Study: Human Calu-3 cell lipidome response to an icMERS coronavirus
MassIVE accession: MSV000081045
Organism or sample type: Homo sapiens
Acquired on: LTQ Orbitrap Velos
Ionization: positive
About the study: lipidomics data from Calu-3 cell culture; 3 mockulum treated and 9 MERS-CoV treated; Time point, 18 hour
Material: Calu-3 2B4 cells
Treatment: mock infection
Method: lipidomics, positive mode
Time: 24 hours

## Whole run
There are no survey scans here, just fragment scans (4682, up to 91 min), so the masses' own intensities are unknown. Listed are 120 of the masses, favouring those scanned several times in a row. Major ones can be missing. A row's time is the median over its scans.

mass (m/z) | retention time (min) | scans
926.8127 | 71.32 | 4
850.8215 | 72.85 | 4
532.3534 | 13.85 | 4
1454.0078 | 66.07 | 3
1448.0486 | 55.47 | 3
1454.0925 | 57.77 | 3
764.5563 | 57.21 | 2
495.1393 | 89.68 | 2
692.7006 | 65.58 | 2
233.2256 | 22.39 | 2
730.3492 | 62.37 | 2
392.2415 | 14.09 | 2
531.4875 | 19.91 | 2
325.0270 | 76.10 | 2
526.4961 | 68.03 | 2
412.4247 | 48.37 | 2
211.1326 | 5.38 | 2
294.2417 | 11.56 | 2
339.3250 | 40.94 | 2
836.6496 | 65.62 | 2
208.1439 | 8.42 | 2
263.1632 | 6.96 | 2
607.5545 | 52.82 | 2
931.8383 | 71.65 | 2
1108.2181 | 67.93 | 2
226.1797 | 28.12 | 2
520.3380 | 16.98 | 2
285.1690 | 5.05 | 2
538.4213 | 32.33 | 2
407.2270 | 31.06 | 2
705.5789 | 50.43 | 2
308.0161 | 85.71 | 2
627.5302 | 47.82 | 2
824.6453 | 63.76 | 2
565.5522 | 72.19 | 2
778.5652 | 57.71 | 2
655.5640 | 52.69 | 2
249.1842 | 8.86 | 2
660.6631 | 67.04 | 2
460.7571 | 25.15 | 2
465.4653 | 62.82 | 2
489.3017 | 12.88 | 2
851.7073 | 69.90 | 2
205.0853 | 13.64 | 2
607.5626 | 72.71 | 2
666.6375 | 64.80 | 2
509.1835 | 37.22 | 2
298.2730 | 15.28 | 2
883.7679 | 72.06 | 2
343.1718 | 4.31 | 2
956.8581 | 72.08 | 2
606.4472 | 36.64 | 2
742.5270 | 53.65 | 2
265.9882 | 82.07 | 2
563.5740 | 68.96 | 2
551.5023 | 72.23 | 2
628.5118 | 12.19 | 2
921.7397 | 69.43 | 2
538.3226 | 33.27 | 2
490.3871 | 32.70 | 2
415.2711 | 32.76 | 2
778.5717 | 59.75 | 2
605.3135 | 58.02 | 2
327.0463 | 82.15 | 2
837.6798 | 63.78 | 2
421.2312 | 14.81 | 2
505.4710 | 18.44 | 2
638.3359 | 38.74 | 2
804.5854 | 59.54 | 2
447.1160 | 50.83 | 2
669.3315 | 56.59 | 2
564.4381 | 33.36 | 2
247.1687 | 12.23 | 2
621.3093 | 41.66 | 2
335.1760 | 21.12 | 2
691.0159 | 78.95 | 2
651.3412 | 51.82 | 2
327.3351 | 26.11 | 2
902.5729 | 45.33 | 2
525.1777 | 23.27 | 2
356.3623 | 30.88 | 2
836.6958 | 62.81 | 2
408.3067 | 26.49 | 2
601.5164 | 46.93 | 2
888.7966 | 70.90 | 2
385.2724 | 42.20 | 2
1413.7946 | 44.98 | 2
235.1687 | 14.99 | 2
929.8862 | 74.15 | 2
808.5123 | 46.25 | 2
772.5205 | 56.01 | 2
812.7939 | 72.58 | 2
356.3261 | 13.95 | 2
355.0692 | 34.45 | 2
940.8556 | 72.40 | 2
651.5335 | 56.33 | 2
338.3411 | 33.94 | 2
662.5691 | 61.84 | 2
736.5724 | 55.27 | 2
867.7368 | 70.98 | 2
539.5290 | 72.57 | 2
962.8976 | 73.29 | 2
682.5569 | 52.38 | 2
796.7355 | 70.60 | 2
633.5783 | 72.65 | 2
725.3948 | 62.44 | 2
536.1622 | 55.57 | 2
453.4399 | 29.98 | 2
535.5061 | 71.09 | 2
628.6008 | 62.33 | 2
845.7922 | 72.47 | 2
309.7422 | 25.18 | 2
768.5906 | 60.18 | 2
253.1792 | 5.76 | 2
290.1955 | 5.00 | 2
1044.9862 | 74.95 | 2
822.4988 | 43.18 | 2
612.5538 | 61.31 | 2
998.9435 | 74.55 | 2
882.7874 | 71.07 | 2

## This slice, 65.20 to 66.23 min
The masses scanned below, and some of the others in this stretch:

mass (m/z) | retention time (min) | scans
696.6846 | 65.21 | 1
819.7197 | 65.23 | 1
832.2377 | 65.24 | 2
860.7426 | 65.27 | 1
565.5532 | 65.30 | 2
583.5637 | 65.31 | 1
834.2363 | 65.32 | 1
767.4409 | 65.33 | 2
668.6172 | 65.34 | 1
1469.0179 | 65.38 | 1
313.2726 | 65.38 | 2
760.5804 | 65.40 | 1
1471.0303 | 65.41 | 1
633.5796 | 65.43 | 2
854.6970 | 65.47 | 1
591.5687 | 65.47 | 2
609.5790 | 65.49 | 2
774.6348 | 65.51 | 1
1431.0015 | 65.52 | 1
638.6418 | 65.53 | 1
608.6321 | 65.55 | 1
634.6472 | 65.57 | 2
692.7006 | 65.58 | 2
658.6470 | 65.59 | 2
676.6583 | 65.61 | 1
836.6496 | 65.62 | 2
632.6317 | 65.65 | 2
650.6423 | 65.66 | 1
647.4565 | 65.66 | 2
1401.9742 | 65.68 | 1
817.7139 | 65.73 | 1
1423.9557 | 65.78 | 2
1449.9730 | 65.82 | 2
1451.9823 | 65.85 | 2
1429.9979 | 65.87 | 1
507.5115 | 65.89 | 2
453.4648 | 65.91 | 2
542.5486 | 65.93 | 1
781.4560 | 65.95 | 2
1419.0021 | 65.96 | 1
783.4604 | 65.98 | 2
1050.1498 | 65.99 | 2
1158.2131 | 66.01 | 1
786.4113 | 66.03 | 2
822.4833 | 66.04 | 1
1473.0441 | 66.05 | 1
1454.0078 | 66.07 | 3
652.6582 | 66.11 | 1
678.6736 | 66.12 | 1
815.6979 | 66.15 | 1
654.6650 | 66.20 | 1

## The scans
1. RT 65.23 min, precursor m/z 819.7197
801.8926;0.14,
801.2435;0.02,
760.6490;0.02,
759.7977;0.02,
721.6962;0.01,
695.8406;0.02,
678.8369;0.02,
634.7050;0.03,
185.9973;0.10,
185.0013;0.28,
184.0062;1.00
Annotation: Ion formula probably C47H98N2O6P+. The selected precursor is its M+2 isotope peak.

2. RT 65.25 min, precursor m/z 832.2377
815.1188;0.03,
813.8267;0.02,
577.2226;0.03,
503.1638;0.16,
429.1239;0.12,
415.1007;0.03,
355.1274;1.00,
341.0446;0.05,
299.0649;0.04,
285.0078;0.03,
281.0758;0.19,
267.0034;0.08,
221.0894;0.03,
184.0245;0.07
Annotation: Reads as siloxane background ion. This scan alone may not settle the call.

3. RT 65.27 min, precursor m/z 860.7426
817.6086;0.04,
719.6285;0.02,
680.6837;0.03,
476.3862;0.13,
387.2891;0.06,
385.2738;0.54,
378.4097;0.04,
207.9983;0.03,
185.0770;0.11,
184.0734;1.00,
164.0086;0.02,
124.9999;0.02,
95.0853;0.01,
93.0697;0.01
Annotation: [M+H]+ of PC O-42:0, C50H102NO7P (rule-based lipid annotation). Only the total of carbons and double bonds is known.
Assigned peaks: m/z 184.0734 C5H15NO4P+; m/z 385.2738 C25H37O3+; m/z 387.2891 C25H39O3+; m/z 476.3862 C26H55NO4P+

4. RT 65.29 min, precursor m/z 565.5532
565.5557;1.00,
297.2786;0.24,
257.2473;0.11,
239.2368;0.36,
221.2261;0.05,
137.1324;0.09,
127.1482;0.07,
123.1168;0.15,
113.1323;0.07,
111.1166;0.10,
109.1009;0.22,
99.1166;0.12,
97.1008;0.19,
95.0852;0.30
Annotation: Ion formula probably C37H73O3+. Another ion of the same compound would help confirm this.
Assigned peaks: m/z 95.0852 C7H11+; m/z 97.1008 C7H13+; m/z 99.1166 C7H15+; m/z 109.1009 C8H13+; m/z 111.1166 C8H15+; m/z 113.1323 C8H17+; m/z 123.1168 C9H15+; m/z 127.1482 C9H19+; m/z 137.1324 C10H17+; m/z 221.2261 C16H29+; m/z 239.2368 C16H31O+; m/z 257.2473 C16H33O2+; m/z 297.2786 C19H37O2+; m/z 565.5557 precursor

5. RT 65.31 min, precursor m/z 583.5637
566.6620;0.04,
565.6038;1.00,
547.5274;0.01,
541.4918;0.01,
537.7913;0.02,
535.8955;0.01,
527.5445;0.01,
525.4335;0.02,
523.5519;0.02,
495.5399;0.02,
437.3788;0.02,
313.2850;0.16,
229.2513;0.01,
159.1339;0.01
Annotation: Ion formula probably C37H75O4+. This scan alone may not settle the call. Some main peaks are unassigned, so the spectrum may be mixed.

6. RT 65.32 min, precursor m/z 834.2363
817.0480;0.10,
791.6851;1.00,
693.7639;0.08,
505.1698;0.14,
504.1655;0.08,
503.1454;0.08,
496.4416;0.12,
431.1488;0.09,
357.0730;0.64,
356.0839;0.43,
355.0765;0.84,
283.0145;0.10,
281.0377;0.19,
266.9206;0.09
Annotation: Reads as siloxane background ion. This scan alone may not settle the call.

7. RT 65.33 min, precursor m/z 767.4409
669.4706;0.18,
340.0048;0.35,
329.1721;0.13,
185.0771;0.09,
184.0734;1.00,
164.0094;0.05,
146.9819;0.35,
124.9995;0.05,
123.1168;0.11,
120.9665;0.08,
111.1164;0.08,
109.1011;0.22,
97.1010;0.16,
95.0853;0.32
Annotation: By mass alone: 123.1168 C9H15+, 111.1164 C8H15+, 109.1011 C8H13+, 97.1010 C7H13+, 95.0853 C7H11+. No formula scored well. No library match.

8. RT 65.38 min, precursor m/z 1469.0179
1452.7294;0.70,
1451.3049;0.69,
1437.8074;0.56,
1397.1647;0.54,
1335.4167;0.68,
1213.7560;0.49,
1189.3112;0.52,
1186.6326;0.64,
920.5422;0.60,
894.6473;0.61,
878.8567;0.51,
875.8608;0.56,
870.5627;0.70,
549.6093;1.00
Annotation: Ion formula probably C81H148NO17P2+. Some main peaks are unassigned, so the spectrum may be mixed.

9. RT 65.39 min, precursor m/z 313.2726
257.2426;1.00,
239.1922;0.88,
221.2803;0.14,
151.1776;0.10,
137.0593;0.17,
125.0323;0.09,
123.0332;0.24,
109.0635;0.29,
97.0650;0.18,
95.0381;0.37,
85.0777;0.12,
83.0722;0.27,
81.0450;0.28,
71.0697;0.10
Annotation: Ion formula probably C19H37O3+. This scan alone may not settle the call. Some main peaks are unassigned, so the spectrum may be mixed.

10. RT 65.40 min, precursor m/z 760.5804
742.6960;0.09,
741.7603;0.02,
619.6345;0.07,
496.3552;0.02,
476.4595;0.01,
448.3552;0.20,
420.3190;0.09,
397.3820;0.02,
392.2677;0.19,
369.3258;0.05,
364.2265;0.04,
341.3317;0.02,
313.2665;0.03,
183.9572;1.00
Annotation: Ion formula probably C42H83NO8P+. This scan alone may not settle the call.

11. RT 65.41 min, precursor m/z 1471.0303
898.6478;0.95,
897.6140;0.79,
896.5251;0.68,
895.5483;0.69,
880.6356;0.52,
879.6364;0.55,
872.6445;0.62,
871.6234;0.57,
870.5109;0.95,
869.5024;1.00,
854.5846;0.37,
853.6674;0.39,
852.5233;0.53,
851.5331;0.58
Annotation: Ion formula probably C81H150NO17P2+. This scan alone may not settle the call. Some main peaks are unassigned, so the spectrum may be mixed.

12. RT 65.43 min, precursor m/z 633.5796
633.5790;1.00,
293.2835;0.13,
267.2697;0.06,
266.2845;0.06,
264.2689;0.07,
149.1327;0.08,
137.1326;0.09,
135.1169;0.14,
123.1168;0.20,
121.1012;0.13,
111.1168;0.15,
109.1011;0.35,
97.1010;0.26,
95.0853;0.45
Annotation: Ion formula probably C41H77O4+.
Assigned peaks: m/z 95.0853 C7H11+; m/z 97.1010 C7H13+; m/z 109.1011 C8H13+; m/z 111.1168 C8H15+; m/z 121.1012 C9H13+; m/z 123.1168 C9H15+; m/z 135.1169 C10H15+; m/z 137.1326 C10H17+; m/z 149.1327 C11H17+; m/z 293.2835 C20H37O+; m/z 633.5790 precursor

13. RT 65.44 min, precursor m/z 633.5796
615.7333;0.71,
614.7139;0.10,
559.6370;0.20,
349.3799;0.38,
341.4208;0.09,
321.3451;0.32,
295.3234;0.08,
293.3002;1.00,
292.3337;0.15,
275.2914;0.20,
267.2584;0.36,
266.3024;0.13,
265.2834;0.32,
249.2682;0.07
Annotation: Ion formula probably C41H77O4+. This scan alone may not settle the call.

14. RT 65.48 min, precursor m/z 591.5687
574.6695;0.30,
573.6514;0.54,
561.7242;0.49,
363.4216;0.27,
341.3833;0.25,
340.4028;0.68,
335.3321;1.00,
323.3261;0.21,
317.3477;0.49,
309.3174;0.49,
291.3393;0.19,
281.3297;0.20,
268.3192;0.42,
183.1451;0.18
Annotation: Ion formula probably C39H75O3+.

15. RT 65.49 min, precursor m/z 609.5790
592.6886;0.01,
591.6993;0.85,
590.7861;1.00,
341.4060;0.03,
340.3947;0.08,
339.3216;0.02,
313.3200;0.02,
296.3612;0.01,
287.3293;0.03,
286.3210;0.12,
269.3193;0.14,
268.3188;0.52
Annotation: Reads as inorganic or metal-containing ion. This scan alone may not settle the call.

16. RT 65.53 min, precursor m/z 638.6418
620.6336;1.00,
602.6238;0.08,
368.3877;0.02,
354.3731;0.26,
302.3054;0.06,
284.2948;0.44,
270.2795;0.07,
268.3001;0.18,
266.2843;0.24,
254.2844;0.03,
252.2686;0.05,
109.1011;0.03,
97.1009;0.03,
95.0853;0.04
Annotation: Likely the lipid Cer 41:0;O2 (C41H83NO3, [M+H]+).
Assigned peaks: m/z 252.2686 C17H34N+; m/z 266.2843 C18H36N+; m/z 268.3001 C18H38N+; m/z 270.2795 C17H36NO+; m/z 284.2948 C18H38NO+; m/z 302.3054 C18H40NO2+; m/z 354.3731 C23H48NO+; m/z 602.6238 C41H80NO+ (loss of 2 H2O); m/z 620.6336 C41H82NO2+ (loss of H2O)

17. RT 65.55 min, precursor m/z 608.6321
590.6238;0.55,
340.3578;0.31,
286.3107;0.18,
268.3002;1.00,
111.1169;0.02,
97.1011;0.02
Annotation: Ion C40H82NO2+, likely [M+H]+ of C40H81NO2; structure open.
Assigned peaks: m/z 268.3002 C18H38N+; m/z 286.3107 C18H40NO+; m/z 340.3578 C22H46NO+; m/z 590.6238 C40H80NO+ (loss of H2O)

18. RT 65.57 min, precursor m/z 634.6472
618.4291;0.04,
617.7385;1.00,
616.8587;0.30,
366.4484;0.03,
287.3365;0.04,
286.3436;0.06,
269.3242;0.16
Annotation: Ion formula C42H84NO2+; adduct and structure open. This scan alone may not settle the call. Some main peaks are unassigned, so the spectrum may be mixed.

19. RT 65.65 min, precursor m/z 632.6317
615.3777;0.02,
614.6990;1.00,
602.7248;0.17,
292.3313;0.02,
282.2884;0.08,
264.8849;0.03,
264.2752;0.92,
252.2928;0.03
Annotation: Ion formula C42H82NO2+; adduct and structure open. This scan alone may not settle the call. Some main peaks are unassigned, so the spectrum may be mixed.

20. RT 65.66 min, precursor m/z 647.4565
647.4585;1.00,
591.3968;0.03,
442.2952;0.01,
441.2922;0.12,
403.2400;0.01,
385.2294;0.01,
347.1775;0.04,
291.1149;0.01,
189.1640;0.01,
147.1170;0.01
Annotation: Tentatively Irgafos 168, CC(C)(C)c1ccc(OP(Oc2ccc(C(C)(C)C)cc2C(C)(C)C)Oc2ccc(C(C)(C)C)cc2C(C)(C)C)c(C(C)(C)C)c1 (C42H63O3P, [M+H]+).
Possible structures for C42H63O3P [M+H]+ (probability): 0.61 Irgafos 168, CC(C)(C)c1ccc(OP(Oc2ccc(C(C)(C)C)cc2C(C)(C)C)Oc2ccc(C(C)(C)C)cc2C(C)(C)C)c(C(C)(C)C)c1; 0.07 tris(3,5-ditert-butylphenyl) phosphite, CC(C)(C)c1cc(OP(Oc2cc(C(C)(C)C)cc(C(C)(C)C)c2)Oc2cc(C(C)(C)C)cc(C(C)(C)C)c2)cc(C(C)(C)C)c1; 0.32 other
Assigned peaks: m/z 147.1170 C11H15+; m/z 189.1640 C14H21+; m/z 291.1149 C16H20O3P+; m/z 347.1775 C20H28O3P+; m/z 403.2400 C24H36O3P+; m/z 591.3968 C38H56O3P+ (loss of C4H8); m/z 647.4585 precursor

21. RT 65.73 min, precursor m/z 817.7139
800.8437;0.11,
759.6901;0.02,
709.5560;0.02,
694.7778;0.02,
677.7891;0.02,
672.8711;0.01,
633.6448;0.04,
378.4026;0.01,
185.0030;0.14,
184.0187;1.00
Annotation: Ion formula probably C47H98N2O6P+. Another ion of the same compound would help confirm this.

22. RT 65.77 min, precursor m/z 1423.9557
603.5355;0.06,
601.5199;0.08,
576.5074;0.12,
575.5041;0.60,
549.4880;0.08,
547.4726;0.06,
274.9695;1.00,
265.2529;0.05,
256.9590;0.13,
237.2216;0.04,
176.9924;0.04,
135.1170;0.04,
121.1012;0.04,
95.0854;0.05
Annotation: Tentatively the lipid CL 68:4 (C77H142O17P2, [M+Na]+).
Assigned peaks: m/z 95.0854 C7H11+; m/z 176.9924 C3H7NaO5P+; m/z 237.2216 C16H29O+; m/z 256.9590 C3H8NaO8P2+; m/z 265.2529 C18H33O+; m/z 274.9695 C3H10NaO9P2+

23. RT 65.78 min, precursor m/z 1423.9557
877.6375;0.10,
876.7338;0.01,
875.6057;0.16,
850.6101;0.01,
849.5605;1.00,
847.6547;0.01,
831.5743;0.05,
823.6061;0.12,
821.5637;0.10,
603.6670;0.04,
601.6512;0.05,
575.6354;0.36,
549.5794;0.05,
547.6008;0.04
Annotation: Ion formula probably C77H142NaO17P2+. This scan alone may not settle the call. Some main peaks are unassigned, so the spectrum may be mixed.

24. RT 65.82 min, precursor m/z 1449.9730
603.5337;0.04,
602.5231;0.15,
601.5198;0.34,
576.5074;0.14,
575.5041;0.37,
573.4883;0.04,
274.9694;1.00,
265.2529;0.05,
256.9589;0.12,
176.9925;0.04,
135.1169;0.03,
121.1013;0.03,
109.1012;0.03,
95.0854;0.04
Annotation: Ion formula probably C79H144NaO17P2+.
Assigned peaks: m/z 95.0854 C7H11+; m/z 176.9925 C3H7NaO5P+; m/z 256.9589 C3H8NaO8P2+; m/z 265.2529 C18H33O+; m/z 274.9694 C3H10NaO9P2+

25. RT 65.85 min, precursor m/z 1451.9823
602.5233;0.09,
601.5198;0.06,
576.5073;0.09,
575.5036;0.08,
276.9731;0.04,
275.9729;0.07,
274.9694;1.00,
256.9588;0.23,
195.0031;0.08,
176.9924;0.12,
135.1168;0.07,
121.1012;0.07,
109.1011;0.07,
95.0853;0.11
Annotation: By mass alone: 135.1168 C10H15+, 121.1012 C9H13+, 109.1011 C8H13+, 95.0853 C7H11+. No formula scored well. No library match.

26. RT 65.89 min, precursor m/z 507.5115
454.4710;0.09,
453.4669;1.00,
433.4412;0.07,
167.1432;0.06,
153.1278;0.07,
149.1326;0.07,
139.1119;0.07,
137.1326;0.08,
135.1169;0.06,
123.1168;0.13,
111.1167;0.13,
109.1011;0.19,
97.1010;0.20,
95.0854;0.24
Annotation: Tentative formulas, best first: C34H67O2+, score 0.89. If C34H67O2+: fragment formulas: 453.4669 C30H61O2+, 433.4412 C30H57O+, 167.1432 C11H19O+, 153.1278 C10H17O+, 149.1326 C11H17+, 139.1119 C9H15O+, 137.1326 C10H17+, 135.1169 C10H15+, 123.1168 C9H15+, 111.1167 C8H15+, 109.1011 C8H13+, 97.1010 C7H13+, 95.0854 C7H11+. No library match.

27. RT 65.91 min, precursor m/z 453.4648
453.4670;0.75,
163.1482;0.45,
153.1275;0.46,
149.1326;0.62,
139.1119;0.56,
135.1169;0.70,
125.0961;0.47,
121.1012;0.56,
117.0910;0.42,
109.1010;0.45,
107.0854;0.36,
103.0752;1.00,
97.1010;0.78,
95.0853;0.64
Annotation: Ion formula probably C30H61O2+.
Assigned peaks: m/z 95.0853 C7H11+; m/z 97.1010 C7H13+; m/z 103.0752 C5H11O2+; m/z 107.0854 C8H11+; m/z 109.1010 C8H13+; m/z 117.0910 C6H13O2+; m/z 121.1012 C9H13+; m/z 125.0961 C8H13O+; m/z 135.1169 C10H15+; m/z 139.1119 C9H15O+; m/z 149.1326 C11H17+; m/z 153.1275 C10H17O+; m/z 163.1482 C12H19+; m/z 453.4670 precursor

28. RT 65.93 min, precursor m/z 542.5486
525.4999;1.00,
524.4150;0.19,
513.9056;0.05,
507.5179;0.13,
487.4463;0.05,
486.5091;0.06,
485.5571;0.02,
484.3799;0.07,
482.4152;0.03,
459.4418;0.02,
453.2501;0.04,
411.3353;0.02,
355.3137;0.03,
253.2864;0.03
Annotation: Ion formula probably C34H72NO3+. This scan alone may not settle the call. Some main peaks are unassigned, so the spectrum may be mixed.

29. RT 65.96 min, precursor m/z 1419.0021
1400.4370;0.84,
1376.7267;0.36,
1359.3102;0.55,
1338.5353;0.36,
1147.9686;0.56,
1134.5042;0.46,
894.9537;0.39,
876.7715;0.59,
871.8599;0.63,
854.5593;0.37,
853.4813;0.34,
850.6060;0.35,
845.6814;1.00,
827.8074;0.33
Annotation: Ion formula probably C77H146NO17P2+. Some main peaks are unassigned, so the spectrum may be mixed.

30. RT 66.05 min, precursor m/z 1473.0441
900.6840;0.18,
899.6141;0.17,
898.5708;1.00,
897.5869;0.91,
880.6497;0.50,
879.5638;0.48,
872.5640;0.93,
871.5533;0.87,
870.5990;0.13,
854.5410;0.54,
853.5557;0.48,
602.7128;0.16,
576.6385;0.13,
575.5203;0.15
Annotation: Ion formula probably C81H152NO17P2+. This scan alone may not settle the call. Some main peaks are unassigned, so the spectrum may be mixed.

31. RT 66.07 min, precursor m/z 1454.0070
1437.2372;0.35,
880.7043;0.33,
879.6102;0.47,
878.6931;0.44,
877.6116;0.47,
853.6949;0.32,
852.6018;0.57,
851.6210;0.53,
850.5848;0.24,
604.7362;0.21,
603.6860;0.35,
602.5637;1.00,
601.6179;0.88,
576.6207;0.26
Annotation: Ion formula probably C81H147O17P2+. Another ion of the same compound would help confirm this. Some main peaks are unassigned, so the spectrum may be mixed.

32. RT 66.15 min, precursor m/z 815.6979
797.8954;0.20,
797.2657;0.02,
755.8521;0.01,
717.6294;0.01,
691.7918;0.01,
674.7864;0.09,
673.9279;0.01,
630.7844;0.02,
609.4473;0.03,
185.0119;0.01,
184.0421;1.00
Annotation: Ion formula probably C47H96N2O6P+.

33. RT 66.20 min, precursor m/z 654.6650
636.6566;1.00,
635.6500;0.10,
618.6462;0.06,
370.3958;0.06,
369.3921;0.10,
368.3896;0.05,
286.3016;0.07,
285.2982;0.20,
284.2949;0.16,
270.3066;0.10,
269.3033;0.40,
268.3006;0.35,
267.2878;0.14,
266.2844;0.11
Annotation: Ion formula probably C42H86NO3+. The selected precursor is its M+2 isotope peak.

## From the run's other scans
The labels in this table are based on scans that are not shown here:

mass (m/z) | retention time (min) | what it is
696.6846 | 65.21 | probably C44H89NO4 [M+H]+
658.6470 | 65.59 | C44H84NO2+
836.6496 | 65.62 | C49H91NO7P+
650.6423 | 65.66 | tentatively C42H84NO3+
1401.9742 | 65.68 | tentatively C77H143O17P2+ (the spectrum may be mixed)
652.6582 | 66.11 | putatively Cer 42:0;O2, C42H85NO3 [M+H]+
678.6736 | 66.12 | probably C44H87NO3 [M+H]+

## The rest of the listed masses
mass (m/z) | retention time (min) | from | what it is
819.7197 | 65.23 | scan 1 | perhaps an isotope peak of C47H98N2O6P+
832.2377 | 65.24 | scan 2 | probably a siloxane background ion
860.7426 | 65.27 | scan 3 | PC O-42:0, C50H102NO7P [M+H]+
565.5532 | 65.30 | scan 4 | tentatively C37H73O3+
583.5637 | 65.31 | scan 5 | tentatively C37H75O4+ (the spectrum may be mixed)
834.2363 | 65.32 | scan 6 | probably a siloxane background ion
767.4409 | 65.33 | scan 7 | unlabelled
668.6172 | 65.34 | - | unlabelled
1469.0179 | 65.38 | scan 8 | tentatively C81H148NO17P2+ (the spectrum may be mixed)
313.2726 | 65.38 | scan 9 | tentatively C19H37O3+ (the spectrum may be mixed)
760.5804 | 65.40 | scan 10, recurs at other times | tentatively C42H83NO8P+ (perhaps background, or a peak's tail)
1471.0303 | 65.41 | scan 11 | tentatively C81H150NO17P2+ (the spectrum may be mixed)
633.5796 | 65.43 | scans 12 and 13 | tentatively C41H77O4+
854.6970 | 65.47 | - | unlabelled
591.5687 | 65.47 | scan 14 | tentatively C39H75O3+
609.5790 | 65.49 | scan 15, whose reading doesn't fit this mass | unlabelled
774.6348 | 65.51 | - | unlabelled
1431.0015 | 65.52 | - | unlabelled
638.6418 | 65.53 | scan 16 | likely Cer 41:0;O2, C41H83NO3 [M+H]+
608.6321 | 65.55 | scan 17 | probably C40H81NO2 [M+H]+
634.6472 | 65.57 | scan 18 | probably C42H84NO2+ (the spectrum may be mixed)
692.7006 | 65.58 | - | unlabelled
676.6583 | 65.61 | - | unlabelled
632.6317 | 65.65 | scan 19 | probably C42H82NO2+ (the spectrum may be mixed)
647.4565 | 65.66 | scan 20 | tentatively Irgafos 168, C42H63O3P [M+H]+, usually a lab contaminant
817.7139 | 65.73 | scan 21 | tentatively C47H98N2O6P+
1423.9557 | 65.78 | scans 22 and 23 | tentatively CL 68:4, C77H142O17P2 [M+Na]+
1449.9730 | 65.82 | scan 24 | tentatively C79H144NaO17P2+
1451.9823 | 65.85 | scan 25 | unlabelled
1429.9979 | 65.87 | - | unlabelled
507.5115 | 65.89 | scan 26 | unlabelled
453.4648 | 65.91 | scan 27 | tentatively C30H61O2+
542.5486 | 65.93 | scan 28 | tentatively C34H72NO3+ (the spectrum may be mixed)
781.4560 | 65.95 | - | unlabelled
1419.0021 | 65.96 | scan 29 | tentatively C77H146NO17P2+ (the spectrum may be mixed)
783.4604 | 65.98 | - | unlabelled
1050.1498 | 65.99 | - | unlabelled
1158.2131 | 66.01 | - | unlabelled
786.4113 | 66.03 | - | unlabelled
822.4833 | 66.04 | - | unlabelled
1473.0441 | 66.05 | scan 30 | tentatively C81H152NO17P2+ (the spectrum may be mixed)
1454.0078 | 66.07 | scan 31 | tentatively C81H147O17P2+ (the spectrum may be mixed)
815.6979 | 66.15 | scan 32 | tentatively C47H96N2O6P+
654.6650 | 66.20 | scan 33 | perhaps an isotope peak of C42H86NO3+